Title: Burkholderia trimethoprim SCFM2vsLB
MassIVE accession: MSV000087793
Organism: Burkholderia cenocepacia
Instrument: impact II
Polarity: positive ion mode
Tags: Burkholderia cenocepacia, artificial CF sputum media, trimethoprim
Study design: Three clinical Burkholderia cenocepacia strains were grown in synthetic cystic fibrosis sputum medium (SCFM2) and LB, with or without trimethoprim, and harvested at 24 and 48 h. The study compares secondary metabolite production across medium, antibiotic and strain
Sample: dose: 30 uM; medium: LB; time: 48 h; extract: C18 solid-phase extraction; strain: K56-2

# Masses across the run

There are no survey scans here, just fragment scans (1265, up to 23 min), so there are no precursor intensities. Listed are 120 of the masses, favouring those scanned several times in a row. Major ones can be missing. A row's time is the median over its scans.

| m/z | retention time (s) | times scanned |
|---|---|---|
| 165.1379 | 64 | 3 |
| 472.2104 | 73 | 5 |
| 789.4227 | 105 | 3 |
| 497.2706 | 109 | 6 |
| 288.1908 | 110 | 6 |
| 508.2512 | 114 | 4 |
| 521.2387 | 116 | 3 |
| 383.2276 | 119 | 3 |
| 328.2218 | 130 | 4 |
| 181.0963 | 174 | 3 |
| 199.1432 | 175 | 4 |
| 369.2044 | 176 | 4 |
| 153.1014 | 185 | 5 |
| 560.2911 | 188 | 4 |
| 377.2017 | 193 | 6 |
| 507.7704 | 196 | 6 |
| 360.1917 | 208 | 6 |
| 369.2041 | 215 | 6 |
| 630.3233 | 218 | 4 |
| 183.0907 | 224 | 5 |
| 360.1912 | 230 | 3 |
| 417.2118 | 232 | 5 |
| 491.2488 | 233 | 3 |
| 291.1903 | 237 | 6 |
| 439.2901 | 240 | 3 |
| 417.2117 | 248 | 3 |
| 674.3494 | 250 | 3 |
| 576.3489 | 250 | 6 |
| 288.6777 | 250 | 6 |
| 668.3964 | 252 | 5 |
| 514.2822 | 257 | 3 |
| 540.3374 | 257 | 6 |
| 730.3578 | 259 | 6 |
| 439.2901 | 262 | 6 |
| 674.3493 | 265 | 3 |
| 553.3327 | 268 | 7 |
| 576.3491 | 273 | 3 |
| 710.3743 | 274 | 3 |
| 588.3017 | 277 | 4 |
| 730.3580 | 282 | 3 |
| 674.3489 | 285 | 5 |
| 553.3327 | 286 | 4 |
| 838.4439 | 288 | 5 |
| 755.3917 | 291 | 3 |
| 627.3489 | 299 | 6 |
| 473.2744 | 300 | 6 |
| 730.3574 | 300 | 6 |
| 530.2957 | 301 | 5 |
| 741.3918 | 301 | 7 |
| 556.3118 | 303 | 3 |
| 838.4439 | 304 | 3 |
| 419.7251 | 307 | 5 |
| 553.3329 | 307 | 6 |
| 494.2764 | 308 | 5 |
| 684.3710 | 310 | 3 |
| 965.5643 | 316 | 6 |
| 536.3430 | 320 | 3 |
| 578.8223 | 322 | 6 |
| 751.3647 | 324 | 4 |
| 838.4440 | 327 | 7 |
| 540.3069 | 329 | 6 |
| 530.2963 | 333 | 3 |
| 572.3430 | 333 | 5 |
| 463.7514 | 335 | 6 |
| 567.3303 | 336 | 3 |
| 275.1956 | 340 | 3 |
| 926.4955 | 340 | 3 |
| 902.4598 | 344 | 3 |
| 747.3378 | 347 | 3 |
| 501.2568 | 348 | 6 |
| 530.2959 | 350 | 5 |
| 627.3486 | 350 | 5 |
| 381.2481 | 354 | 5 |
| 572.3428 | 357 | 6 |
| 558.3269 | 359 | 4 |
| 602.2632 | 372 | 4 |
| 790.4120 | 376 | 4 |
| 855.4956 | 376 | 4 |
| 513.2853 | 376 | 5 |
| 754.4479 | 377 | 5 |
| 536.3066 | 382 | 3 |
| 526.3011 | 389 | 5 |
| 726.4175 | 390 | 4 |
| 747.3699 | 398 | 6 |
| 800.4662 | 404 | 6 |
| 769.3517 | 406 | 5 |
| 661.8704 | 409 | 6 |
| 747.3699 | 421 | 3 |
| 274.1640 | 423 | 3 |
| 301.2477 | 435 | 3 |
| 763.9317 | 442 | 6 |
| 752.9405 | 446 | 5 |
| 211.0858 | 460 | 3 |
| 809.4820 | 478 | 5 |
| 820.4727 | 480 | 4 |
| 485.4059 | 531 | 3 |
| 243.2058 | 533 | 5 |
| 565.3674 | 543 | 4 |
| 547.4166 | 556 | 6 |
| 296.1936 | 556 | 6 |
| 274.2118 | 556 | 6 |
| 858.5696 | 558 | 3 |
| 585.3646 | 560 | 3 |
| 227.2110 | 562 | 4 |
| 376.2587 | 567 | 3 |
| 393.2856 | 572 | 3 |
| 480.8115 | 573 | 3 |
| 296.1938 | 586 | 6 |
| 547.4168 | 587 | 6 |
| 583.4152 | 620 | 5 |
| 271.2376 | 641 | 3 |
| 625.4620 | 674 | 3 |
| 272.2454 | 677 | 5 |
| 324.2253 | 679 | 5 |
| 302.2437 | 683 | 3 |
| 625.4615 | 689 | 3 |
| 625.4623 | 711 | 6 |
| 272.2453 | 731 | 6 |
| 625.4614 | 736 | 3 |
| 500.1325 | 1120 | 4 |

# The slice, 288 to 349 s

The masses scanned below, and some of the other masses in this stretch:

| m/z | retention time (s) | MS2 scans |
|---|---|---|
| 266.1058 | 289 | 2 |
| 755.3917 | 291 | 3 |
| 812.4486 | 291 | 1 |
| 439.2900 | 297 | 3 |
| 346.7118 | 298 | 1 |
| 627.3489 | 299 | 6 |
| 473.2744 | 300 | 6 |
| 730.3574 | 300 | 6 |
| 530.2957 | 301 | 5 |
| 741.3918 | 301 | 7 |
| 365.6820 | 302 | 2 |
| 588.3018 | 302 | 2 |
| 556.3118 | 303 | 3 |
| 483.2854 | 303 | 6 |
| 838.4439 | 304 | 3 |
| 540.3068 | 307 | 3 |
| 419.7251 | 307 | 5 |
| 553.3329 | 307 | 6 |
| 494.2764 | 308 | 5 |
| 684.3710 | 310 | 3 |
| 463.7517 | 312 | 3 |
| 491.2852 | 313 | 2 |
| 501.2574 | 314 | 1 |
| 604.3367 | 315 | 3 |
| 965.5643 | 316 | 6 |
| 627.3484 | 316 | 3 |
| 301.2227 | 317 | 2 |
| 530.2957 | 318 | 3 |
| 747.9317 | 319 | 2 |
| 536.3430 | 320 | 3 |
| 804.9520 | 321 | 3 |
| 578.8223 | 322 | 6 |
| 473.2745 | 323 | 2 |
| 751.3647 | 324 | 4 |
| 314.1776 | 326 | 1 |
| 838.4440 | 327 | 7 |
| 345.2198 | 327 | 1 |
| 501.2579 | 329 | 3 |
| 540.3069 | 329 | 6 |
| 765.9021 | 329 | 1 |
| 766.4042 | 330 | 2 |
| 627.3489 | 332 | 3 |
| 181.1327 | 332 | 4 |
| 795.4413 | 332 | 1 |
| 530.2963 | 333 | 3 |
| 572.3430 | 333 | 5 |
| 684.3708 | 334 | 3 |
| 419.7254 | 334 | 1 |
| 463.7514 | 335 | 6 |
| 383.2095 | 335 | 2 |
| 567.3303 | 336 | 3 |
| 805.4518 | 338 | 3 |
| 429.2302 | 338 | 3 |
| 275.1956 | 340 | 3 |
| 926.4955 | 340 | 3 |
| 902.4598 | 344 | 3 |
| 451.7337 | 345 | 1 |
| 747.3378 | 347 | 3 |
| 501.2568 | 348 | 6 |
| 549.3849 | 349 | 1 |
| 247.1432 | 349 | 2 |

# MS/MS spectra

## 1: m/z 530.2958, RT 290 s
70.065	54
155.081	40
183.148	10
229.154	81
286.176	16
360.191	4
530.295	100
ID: Tentatively CCC(C)C(NC(=O)C1CCCN1C(=O)C(Cc1ccccc1)NC(=O)C1CCCN1C(=O)CN)C(=O)O or a related isomer (C27H39N5O6, [M+H]+). (p = 0.52). Class: Polypeptides.
Peak formulas, by exact mass: 70.065 C4H8N+; 155.081 C7H11N2O2+; 183.148 C10H19N2O+; 229.154 C11H21N2O3+; 530.295 C27H40N5O6+ (precursor)

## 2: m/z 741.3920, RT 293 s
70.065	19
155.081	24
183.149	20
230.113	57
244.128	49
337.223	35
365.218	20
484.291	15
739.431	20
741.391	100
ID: Tentatively CCC(C)C(NC(=O)C1CCCN1C(=O)CNC(=O)C1CCCN1C(=O)C(N)Cc1ccccc1)C(=O)N1CCCC1C(=O)NC(CC(N)=O)C(=O)O or a related isomer (C36H52N8O9, [M+H]+). (p = 0.51).
Ranked candidates for C36H52N8O9 [M+H]+: 0.15 CCC(C)C(NC(=O)C1CCCN1C(=O)CNC(=O)C1CCCN1C(=O)C(N)Cc1ccccc1)C(=O)N1CCCC1C(=O)NC(CC(N)=O)C(=O)O; 0.85 other
Peak formulas, by exact mass: 70.065 C4H8N+; 155.081 C7H11N2O2+; 183.149 C10H19N2O+; 741.391 C36H53N8O9+ (precursor)

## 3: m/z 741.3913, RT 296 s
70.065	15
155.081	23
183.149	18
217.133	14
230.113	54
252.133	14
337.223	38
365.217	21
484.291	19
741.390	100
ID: Ion C36H53N8O9+, likely [M+H]+ of C36H52N8O9; structure open. (p = 0.87).
Ranked candidates for C36H52N8O9 [M+H]+: 0.47 CCC(C)C(NC(=O)C1CCCN1C(=O)CNC(=O)C1CCCN1C(=O)C(N)Cc1ccccc1)C(=O)N1CCCC1C(=O)NC(CC(N)=O)C(=O)O; 0.53 other
Peak formulas, by exact mass: 70.065 C4H8N+; 155.081 C7H11N2O2+; 183.149 C10H19N2O+; 217.133 C13H17N2O+; 252.133 C12H18N3O3+; 741.390 C36H53N8O9+ (precursor)

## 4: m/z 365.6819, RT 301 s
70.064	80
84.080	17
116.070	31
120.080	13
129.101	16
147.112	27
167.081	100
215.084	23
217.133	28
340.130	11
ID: Low-mass fragments fit 116.070 C5H10NO2+, 84.080 C5H10N+, 70.064 C4H8N+. Commonly read as 84.080 (lysine or pipecolate immonium), 70.064 (proline immonium), though other structures fit.

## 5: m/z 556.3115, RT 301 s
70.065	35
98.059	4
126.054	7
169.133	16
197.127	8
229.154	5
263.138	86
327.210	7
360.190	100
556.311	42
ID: Ion C29H42N5O6+, likely [M+H]+ of C29H41N5O6; structure open. (p = 0.99). Class: Polypeptides.
Ranked candidates for C29H41N5O6 [M+H]+: 0.16 CC(C)C(NC(=O)C1CCCN1)C(=O)N1CCCC1C(=O)N1CCCC1C(=O)NC(Cc1ccccc1)C(=O)O (in silico); 0.05 CC(C)C(N)C(=O)N1CCCC1C(=O)N1CCCC1C(=O)N1CCCC1C(=O)NC(Cc1ccccc1)C(=O)O (in silico); 0.79 other
Peak formulas, by exact mass: 70.065 C4H8N+; 98.059 C5H8NO+; 126.054 C6H8NO2+; 169.133 C9H17N2O+; 197.127 C10H17N2O2+; 229.154 C11H21N2O3+; 263.138 C14H19N2O3+; 327.210 C25H27+; 556.311 C29H42N5O6+ (precursor)

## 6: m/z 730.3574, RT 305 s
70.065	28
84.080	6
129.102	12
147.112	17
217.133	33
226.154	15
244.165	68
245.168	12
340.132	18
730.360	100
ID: Ion C35H52N7O8S+, likely [M+H]+ of C35H51N7O8S; structure open. (p = 0.99).
Peak formulas, by exact mass: 70.065 C4H8N+; 84.080 C5H10N+; 129.102 C6H13N2O+; 147.112 C6H15N2O2+; 217.133 C13H17N2O+; 226.154 C11H20N3O2+; 244.165 C11H22N3O3+; 730.360 C35H52N7O8S+ (precursor)

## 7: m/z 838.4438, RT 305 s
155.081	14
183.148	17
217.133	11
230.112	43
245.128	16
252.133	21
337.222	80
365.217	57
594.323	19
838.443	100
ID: Ion C41H60N9O10+, likely [M+H]+ of C41H59N9O10; structure open. (p = 0.95).
Ranked candidates for C41H59N9O10 [M+H]+: 0.52 CCC(C)C(NC(=O)C1CCCN1C(=O)CNC(=O)C1CCCN1C(=O)C(Cc1ccccc1)NC(=O)C1CCCN1)C(=O)N1CCCC1C(=O)NC(CC(N)=O)C(=O)O; 0.05 CC(C)CC(NC(=O)C1CCCN1C(=O)CNC(=O)C1CCCN1C(=O)C(Cc1ccccc1)NC(=O)C1CCCN1)C(=O)N1CCCC1C(=O)NC(CC(N)=O)C(=O)O (in silico); 0.43 other
Peak formulas, by exact mass: 155.081 C7H11N2O2+; 183.148 C10H19N2O+; 217.133 C13H17N2O+; 838.443 C41H60N9O10+ (precursor)

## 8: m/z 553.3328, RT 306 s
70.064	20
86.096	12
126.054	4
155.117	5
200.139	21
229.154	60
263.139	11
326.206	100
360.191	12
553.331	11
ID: Ion C26H45N6O7+, likely [M+H]+ of C26H44N6O7; structure open. (p = 0.91). Class: Polypeptides.
Ranked candidates for C26H44N6O7 [M+H]+: 0.47 CCC(C)C(NC(=O)C(N)CC(N)=O)C(=O)N1CCCC1C(=O)N1CCCC1C(=O)NC(CC(C)C)C(=O)O; 0.53 other
Peak formulas, by exact mass: 70.064 C4H8N+; 86.096 C5H12N+; 126.054 C6H8NO2+; 155.117 C8H15N2O+; 200.139 C9H18N3O2+; 229.154 C11H21N2O3+; 263.139 C14H19N2O3+; 553.331 C26H45N6O7+ (precursor)

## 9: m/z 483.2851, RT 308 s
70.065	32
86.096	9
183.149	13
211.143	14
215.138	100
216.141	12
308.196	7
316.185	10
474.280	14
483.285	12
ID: Low-mass fragments fit 86.096 C5H12N+, 70.065 C4H8N+. Commonly read as 70.065 (proline immonium), though other structures fit.

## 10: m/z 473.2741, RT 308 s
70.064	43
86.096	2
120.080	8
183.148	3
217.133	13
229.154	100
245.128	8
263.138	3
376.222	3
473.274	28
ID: Ion formula C25H37N4O5+; adduct and structure open. (p = 0.94). Class: Polypeptides.
Peak formulas, by exact mass: 70.064 C4H8N+; 120.080 C8H10N+; 217.133 C13H17N2O+; 229.154 C11H21N2O3+; 245.128 C14H17N2O2+; 473.274 C25H37N4O5+ (precursor)

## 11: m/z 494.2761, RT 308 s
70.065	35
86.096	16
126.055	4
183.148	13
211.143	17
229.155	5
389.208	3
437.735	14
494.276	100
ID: Low-mass fragments fit 86.096 C5H12N+, 70.065 C4H8N+. Commonly read as 86.096 (leucine or isoleucine immonium), 70.065 (proline immonium), though other structures fit.

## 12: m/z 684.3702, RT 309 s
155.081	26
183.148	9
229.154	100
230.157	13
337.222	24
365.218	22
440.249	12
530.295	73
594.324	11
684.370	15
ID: Ion C34H50N7O8+, likely [M+H]+ of C34H49N7O8; structure open. (p = 0.87). Class: Polypeptides.
Peak formulas, by exact mass: 155.081 C7H11N2O2+; 183.148 C10H19N2O+; 229.154 C11H21N2O3+; 684.370 C34H50N7O8+ (precursor)

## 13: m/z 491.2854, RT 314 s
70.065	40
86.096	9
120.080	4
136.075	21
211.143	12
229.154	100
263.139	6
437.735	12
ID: Ion C25H39N4O6+, likely [M+H]+ of C25H38N4O6; structure open. (p = 0.97).
Ranked candidates for C25H38N4O6 [M+H]+: 0.45 tyrosyl-l-valyl-l-prolyl-l-leucine, CC(C)CC(NC(=O)C1CCCN1C(=O)C(NC(=O)C(N)Cc1ccc(O)cc1)C(C)C)C(=O)O; 0.04 CCC(C)C(NC(=O)C1CCCN1C(=O)C(NC(=O)C(N)Cc1ccc(O)cc1)C(C)C)C(=O)O (in silico); 0.51 other
Peak formulas, by exact mass: 70.065 C4H8N+; 86.096 C5H12N+; 120.080 C8H10N+; 136.075 C8H10NO+; 211.143 C11H19N2O2+; 229.154 C11H21N2O3+

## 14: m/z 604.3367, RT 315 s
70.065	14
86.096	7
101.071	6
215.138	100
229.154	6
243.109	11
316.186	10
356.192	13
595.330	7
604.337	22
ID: Low-mass fragments fit 101.071 C4H9N2O+, 86.096 C5H12N+, 70.065 C4H8N+.

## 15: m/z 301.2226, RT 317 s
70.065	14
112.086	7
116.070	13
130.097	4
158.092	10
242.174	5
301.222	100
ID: Ion C14H29N4O3+, likely [M+H]+ of C14H28N4O3; structure open. (p = 0.98). Class: Carboxylic acids and derivatives.
Peak formulas, by exact mass: 70.065 C4H8N+; 112.086 C5H10N3+ (loss of C9H19NO3); 116.070 C5H10NO2+ (loss of C9H19N3O); 130.097 C5H12N3O+ (loss of C9H17NO2); 158.092 C6H12N3O2+ (loss of C8H17NO); 242.174 C13H24NO3+ (loss of CH5N3); 301.222 C14H29N4O3+ (precursor)

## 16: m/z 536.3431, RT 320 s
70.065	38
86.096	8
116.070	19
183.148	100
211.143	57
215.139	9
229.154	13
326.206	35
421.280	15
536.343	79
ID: Tentatively CCC(C)C(NC(=O)C1CCCN1C(=O)C(CC(C)C)NC(=O)C1CCCN1)C(=O)N1CCCC1C(=O)O or a related isomer (C27H45N5O6, [M+H]+). (p = 0.53). Class: Polypeptides.
Ranked candidates for C27H45N5O6 [M+H]+: 0.41 CCC(C)C(NC(=O)C1CCCN1C(=O)C(CC(C)C)NC(=O)C1CCCN1)C(=O)N1CCCC1C(=O)O; 0.03 CCC(C)C(NC(=O)C1CCCN1)C(=O)N1CCCC1C(=O)NC(CC(C)C)C(=O)N1CCCC1C(=O)O (in silico); 0.56 other
Peak formulas, by exact mass: 70.065 C4H8N+; 86.096 C5H12N+; 116.070 C5H10NO2+; 183.148 C10H19N2O+; 211.143 C11H19N2O2+; 215.139 C10H19N2O3+; 229.154 C11H21N2O3+; 421.280 C22H37N4O4+ (loss of C5H9NO2); 536.343 C27H46N5O6+ (precursor)

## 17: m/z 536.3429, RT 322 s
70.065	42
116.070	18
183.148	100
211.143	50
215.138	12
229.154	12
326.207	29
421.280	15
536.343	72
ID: Tentatively CCC(C)C(NC(=O)C1CCCN1C(=O)C(CC(C)C)NC(=O)C1CCCN1)C(=O)N1CCCC1C(=O)O or a related isomer (C27H45N5O6, [M+H]+). (p = 0.53). Class: Polypeptides.
Ranked candidates for C27H45N5O6 [M+H]+: 0.41 CCC(C)C(NC(=O)C1CCCN1C(=O)C(CC(C)C)NC(=O)C1CCCN1)C(=O)N1CCCC1C(=O)O; 0.03 CCC(C)C(NC(=O)C1CCCN1)C(=O)N1CCCC1C(=O)NC(CC(C)C)C(=O)N1CCCC1C(=O)O (in silico); 0.56 other
Peak formulas, by exact mass: 70.065 C4H8N+; 116.070 C5H10NO2+; 183.148 C10H19N2O+; 211.143 C11H19N2O2+; 215.138 C10H19N2O3+; 229.154 C11H21N2O3+; 421.280 C22H37N4O4+ (loss of C5H9NO2); 536.343 C27H46N5O6+ (precursor)

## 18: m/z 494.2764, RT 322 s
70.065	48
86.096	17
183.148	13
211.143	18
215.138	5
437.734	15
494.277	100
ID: Low-mass fragments fit 86.096 C5H12N+, 70.065 C4H8N+. Commonly read as 86.096 (leucine or isoleucine immonium), 70.065 (proline immonium), though other structures fit.

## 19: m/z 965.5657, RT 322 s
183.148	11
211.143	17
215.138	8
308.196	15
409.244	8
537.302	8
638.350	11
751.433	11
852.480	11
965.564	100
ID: Tentatively CCC(C)C(N)C(=O)N1CCCC1C(=O)N1CCCC1C(=O)NC(CC(C)C)C(=O)NC(C(=O)NC(CCC(N)=O)C(=O)NC(C(=O)N1CCCC1C(=O)NC(C(=O)O)C(C)C)C(C)O)C(C)O or a related isomer (C45H76N10O13, [M+H]+). (p = 0.51). Class: Polypeptides.
Peak formulas, by exact mass: 183.148 C10H19N2O+; 211.143 C11H19N2O2+; 215.138 C10H19N2O3+; 965.564 C45H77N10O13+ (precursor)

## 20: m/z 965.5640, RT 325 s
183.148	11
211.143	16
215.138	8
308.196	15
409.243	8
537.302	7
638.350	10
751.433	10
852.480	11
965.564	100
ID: Tentatively CCC(C)C(N)C(=O)N1CCCC1C(=O)N1CCCC1C(=O)NC(CC(C)C)C(=O)NC(C(=O)NC(CCC(N)=O)C(=O)NC(C(=O)N1CCCC1C(=O)NC(C(=O)O)C(C)C)C(C)O)C(C)O or a related isomer (C45H76N10O13, [M+H]+). (p = 0.51). Class: Polypeptides.
Peak formulas, by exact mass: 183.148 C10H19N2O+; 211.143 C11H19N2O2+; 215.138 C10H19N2O3+; 965.564 C45H77N10O13+ (precursor)

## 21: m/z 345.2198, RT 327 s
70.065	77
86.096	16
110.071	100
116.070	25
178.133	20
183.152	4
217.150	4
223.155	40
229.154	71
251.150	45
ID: Low-mass fragments fit 116.070 C5H10NO2+, 86.096 C5H12N+, 70.065 C4H8N+. Commonly read as 86.096 (leucine or isoleucine immonium), 70.065 (proline immonium), though other structures fit.

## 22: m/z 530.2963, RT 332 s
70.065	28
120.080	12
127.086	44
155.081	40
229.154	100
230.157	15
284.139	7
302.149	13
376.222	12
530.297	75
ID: Ion C27H40N5O6+, likely [M+H]+ of C27H39N5O6; structure open. (p = 1.00).
Ranked candidates for C27H39N5O6 [M+H]+: 0.49 CCC(C)C(NC(=O)C1CCCN1C(=O)C(Cc1ccccc1)NC(=O)C1CCCN1C(=O)CN)C(=O)O; 0.21 CC(C)CC(NC(=O)C1CCCN1C(=O)C(Cc1ccccc1)NC(=O)C1CCCN1C(=O)CN)C(=O)O; 0.30 other
Peak formulas, by exact mass: 70.065 C4H8N+; 120.080 C8H10N+; 127.086 C6H11N2O+; 155.081 C7H11N2O2+; 229.154 C11H21N2O3+; 302.149 C16H20N3O3+; 530.297 C27H40N5O6+ (precursor)

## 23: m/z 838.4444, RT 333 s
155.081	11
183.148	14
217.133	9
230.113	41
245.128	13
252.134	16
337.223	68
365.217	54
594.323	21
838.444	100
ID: Ion C41H60N9O10+, likely [M+H]+ of C41H59N9O10; structure open. (p = 0.95).
Ranked candidates for C41H59N9O10 [M+H]+: 0.52 CCC(C)C(NC(=O)C1CCCN1C(=O)CNC(=O)C1CCCN1C(=O)C(Cc1ccccc1)NC(=O)C1CCCN1)C(=O)N1CCCC1C(=O)NC(CC(N)=O)C(=O)O; 0.05 CC(C)CC(NC(=O)C1CCCN1C(=O)CNC(=O)C1CCCN1C(=O)C(Cc1ccccc1)NC(=O)C1CCCN1)C(=O)N1CCCC1C(=O)NC(CC(N)=O)C(=O)O (in silico); 0.43 other
Peak formulas, by exact mass: 155.081 C7H11N2O2+; 183.148 C10H19N2O+; 217.133 C13H17N2O+; 252.134 C12H18N3O3+; 838.444 C41H60N9O10+ (precursor)

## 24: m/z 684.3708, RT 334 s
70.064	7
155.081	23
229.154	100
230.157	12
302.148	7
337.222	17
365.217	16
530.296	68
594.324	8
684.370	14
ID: Ion C34H50N7O8+, likely [M+H]+ of C34H49N7O8; structure open. (p = 0.87). Class: Polypeptides.
Peak formulas, by exact mass: 70.064 C4H8N+; 155.081 C7H11N2O2+; 229.154 C11H21N2O3+; 302.148 C16H20N3O3+; 684.370 C34H50N7O8+ (precursor)

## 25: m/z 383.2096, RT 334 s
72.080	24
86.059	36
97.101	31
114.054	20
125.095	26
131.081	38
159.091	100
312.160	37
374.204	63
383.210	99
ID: Low-mass fragments fit 97.101 C7H13+, 86.059 C4H8NO+, 72.080 C4H10N+.

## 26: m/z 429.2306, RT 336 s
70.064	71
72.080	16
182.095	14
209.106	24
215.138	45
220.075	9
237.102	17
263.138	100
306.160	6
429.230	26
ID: Low-mass fragments fit 72.080 C4H10N+, 70.064 C4H8N+. Commonly read as 70.064 (proline immonium), though other structures fit.

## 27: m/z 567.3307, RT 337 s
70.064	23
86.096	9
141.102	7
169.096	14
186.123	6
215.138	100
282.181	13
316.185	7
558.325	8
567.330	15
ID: Low-mass fragments fit 86.096 C5H12N+, 70.064 C4H8N+. Commonly read as 70.064 (proline immonium), though other structures fit.

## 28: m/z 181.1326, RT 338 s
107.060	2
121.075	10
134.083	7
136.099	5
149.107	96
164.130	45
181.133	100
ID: Ion C10H17N2O+, likely [M+H]+ of C10H16N2O; structure open. (p = 0.96).
Peak formulas, by exact mass: 121.075 C7H9N2+ (loss of C3H8O); 149.107 C9H13N2+ (loss of CH4O); 181.133 C10H17N2O+ (precursor)

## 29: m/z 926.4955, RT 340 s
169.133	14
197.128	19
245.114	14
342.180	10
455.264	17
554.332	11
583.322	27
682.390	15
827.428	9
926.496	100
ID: Tentative composition C45H68N9O12+. (p = 0.70).
Ranked candidates for C45H67N9O12 [M+H]+: 0.11 CCC(C)C(NC(=O)C(Cc1ccccc1)NC(=O)C1CCCN1C(=O)C1CCCN1C(=O)C(N)C(C)C)C(=O)NC(CCC(N)=O)C(=O)N1CCCC1C(=O)NC(CCC(=O)O)C(=O)O; 0.03 CC(C)CC(NC(=O)C(Cc1ccccc1)NC(=O)C1CCCN1C(=O)C1CCCN1C(=O)C(N)C(C)C)C(=O)NC(CCC(N)=O)C(=O)N1CCCC1C(=O)NC(CCC(=O)O)C(=O)O (in silico); 0.86 other
Peak formulas, by exact mass: 169.133 C9H17N2O+; 197.128 C10H17N2O2+; 827.428 C40H59N8O11+ (loss of C5H9NO); 926.496 C45H68N9O12+ (precursor)

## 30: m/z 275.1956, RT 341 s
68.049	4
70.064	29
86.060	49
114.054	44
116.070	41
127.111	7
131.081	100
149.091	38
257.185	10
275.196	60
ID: Ion C13H27N2O4+, likely [M+H]+ of C13H26N2O4; structure open. (p = 0.99). Class: Carboxylic acids and derivatives.
Ranked candidates for C13H26N2O4 [M+H]+: 0.13 CCCCCCCC(=O)N(O)CCCC(N)C(=O)O (in silico); 0.87 other
Peak formulas, by exact mass: 68.049 C4H6N+; 70.064 C4H8N+; 86.060 C4H8NO+ (loss of C9H19NO3); 114.054 C5H8NO2+ (loss of C8H19NO2); 116.070 C5H10NO2+ (loss of C8H17NO2); 127.111 C8H15O+ (loss of C5H12N2O3); 131.081 C5H11N2O2+ (loss of C8H16O2); 149.091 C5H13N2O3+ (loss of C8H14O); 257.185 C13H25N2O3+ (loss of H2O); 275.196 C13H27N2O4+ (precursor)

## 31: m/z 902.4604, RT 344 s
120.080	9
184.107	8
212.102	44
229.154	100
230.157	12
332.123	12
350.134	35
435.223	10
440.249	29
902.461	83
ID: Tentatively CCC(C)C(NC(=O)C1CCCN1C(=O)C(CC(N)=O)NC(=O)C1CCCN1C(=O)C(NC(=O)C(CC(=O)O)NC(=O)C(CO)NC(=O)C(N)Cc1ccccc1)C(C)CC)C(=O)O or a related isomer (C42H63N9O13, [M+H]+). (p = 0.50). Class: Peptidomimetics.
Ranked candidates for C42H63N9O13 [M+H]+: 0.15 CCC(C)C(NC(=O)C1CCCN1C(=O)C(CC(N)=O)NC(=O)C1CCCN1C(=O)C(NC(=O)C(CC(=O)O)NC(=O)C(CO)NC(=O)C(N)Cc1ccccc1)C(C)CC)C(=O)O; 0.85 other
Peak formulas, by exact mass: 120.080 C8H10N+; 184.107 C8H14N3O2+; 212.102 C9H14N3O3+; 229.154 C11H21N2O3+; 902.461 C42H64N9O13+ (precursor)

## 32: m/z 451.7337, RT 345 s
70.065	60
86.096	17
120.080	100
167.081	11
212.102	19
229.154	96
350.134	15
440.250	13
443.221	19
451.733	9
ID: Low-mass fragments fit 86.096 C5H12N+, 70.065 C4H8N+. Commonly read as 86.096 (leucine or isoleucine immonium), 70.065 (proline immonium), though other structures fit.

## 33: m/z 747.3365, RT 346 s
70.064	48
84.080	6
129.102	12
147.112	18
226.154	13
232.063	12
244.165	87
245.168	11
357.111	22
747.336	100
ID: Low-mass fragments fit 84.080 C5H10N+, 70.064 C4H8N+. Commonly read as 70.064 (proline immonium), though other structures fit.

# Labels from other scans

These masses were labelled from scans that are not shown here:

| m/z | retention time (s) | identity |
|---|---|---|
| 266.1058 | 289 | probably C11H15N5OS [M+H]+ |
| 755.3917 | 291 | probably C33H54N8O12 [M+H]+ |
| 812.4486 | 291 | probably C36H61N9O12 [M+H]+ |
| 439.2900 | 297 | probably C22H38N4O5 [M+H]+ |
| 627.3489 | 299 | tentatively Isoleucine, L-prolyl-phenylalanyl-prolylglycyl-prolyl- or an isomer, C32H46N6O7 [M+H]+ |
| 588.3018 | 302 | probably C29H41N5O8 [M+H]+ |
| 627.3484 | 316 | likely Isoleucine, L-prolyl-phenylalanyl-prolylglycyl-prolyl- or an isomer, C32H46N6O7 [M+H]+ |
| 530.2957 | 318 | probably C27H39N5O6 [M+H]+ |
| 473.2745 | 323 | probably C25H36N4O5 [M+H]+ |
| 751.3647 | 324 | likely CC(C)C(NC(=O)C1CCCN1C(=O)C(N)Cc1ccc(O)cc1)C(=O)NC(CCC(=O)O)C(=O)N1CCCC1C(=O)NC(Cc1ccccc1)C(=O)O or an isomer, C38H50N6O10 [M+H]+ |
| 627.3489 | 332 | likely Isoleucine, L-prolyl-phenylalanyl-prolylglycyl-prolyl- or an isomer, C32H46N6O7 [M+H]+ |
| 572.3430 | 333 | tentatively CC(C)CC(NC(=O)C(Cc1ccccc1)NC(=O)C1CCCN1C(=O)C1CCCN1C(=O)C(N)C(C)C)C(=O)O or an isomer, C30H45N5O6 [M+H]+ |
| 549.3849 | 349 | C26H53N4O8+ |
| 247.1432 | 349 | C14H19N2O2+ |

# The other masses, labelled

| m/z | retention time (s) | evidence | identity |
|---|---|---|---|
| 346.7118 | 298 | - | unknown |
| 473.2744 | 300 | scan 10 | C25H37N4O5+ |
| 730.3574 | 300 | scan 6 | probably C35H51N7O8S [M+H]+ |
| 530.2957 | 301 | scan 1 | tentatively CCC(C)C(NC(=O)C1CCCN1C(=O)C(Cc1ccccc1)NC(=O)C1CCCN1C(=O)CN)C(=O)O or an isomer, C27H39N5O6 [M+H]+ |
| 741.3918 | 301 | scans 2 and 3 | tentatively CCC(C)C(NC(=O)C1CCCN1C(=O)CNC(=O)C1CCCN1C(=O)C(N)Cc1ccccc1)C(=O)N1CCCC1C(=O)NC(CC(N)=O)C(=O)O or an isomer, C36H52N8O9 [M+H]+ |
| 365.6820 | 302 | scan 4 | unknown |
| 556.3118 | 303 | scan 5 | probably C29H41N5O6 [M+H]+ |
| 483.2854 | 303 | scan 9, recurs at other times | unknown (perhaps background, or a peak's tail) |
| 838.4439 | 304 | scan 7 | probably C41H59N9O10 [M+H]+ |
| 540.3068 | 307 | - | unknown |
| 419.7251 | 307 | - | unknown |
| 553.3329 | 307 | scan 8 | probably C26H44N6O7 [M+H]+ |
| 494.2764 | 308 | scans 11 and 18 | unknown |
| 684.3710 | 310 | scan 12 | probably C34H49N7O8 [M+H]+ |
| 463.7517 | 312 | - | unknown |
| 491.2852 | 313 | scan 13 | probably C25H38N4O6 [M+H]+ |
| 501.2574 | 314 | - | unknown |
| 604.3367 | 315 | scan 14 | unknown |
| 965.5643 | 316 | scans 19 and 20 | tentatively CCC(C)C(N)C(=O)N1CCCC1C(=O)N1CCCC1C(=O)NC(CC(C)C)C(=O)NC(C(=O)NC(CCC(N)=O)C(=O)NC(C(=O)N1CCCC1C(=O)NC(C(=O)O)C(C)C)C(C)O)C(C)O or an isomer, C45H76N10O13 [M+H]+ |
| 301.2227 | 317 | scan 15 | probably C14H28N4O3 [M+H]+ |
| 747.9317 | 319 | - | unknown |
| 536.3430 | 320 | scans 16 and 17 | tentatively CCC(C)C(NC(=O)C1CCCN1C(=O)C(CC(C)C)NC(=O)C1CCCN1)C(=O)N1CCCC1C(=O)O or an isomer, C27H45N5O6 [M+H]+ |
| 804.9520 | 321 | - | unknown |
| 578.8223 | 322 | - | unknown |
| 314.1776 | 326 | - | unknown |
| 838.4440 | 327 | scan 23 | probably C41H59N9O10 [M+H]+ |
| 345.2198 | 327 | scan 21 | unknown |
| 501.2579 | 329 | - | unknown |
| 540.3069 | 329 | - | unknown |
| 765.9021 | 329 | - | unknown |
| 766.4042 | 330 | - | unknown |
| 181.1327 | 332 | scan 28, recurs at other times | probably C10H16N2O [M+H]+ (perhaps background, or a peak's tail) |
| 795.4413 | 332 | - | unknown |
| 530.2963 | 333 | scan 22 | probably C27H39N5O6 [M+H]+ |
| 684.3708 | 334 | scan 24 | probably C34H49N7O8 [M+H]+ |
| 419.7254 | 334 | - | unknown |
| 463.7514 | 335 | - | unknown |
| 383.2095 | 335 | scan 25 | unknown |
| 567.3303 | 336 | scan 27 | unknown |
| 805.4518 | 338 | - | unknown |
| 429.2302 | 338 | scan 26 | unknown |
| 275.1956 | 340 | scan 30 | probably C13H26N2O4 [M+H]+ |
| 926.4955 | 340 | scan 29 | tentatively C45H68N9O12+ |
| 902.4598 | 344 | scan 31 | tentatively CCC(C)C(NC(=O)C1CCCN1C(=O)C(CC(N)=O)NC(=O)C1CCCN1C(=O)C(NC(=O)C(CC(=O)O)NC(=O)C(CO)NC(=O)C(N)Cc1ccccc1)C(C)CC)C(=O)O or an isomer, C42H63N9O13 [M+H]+ |
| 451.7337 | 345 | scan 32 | unknown |
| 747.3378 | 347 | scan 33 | unknown |
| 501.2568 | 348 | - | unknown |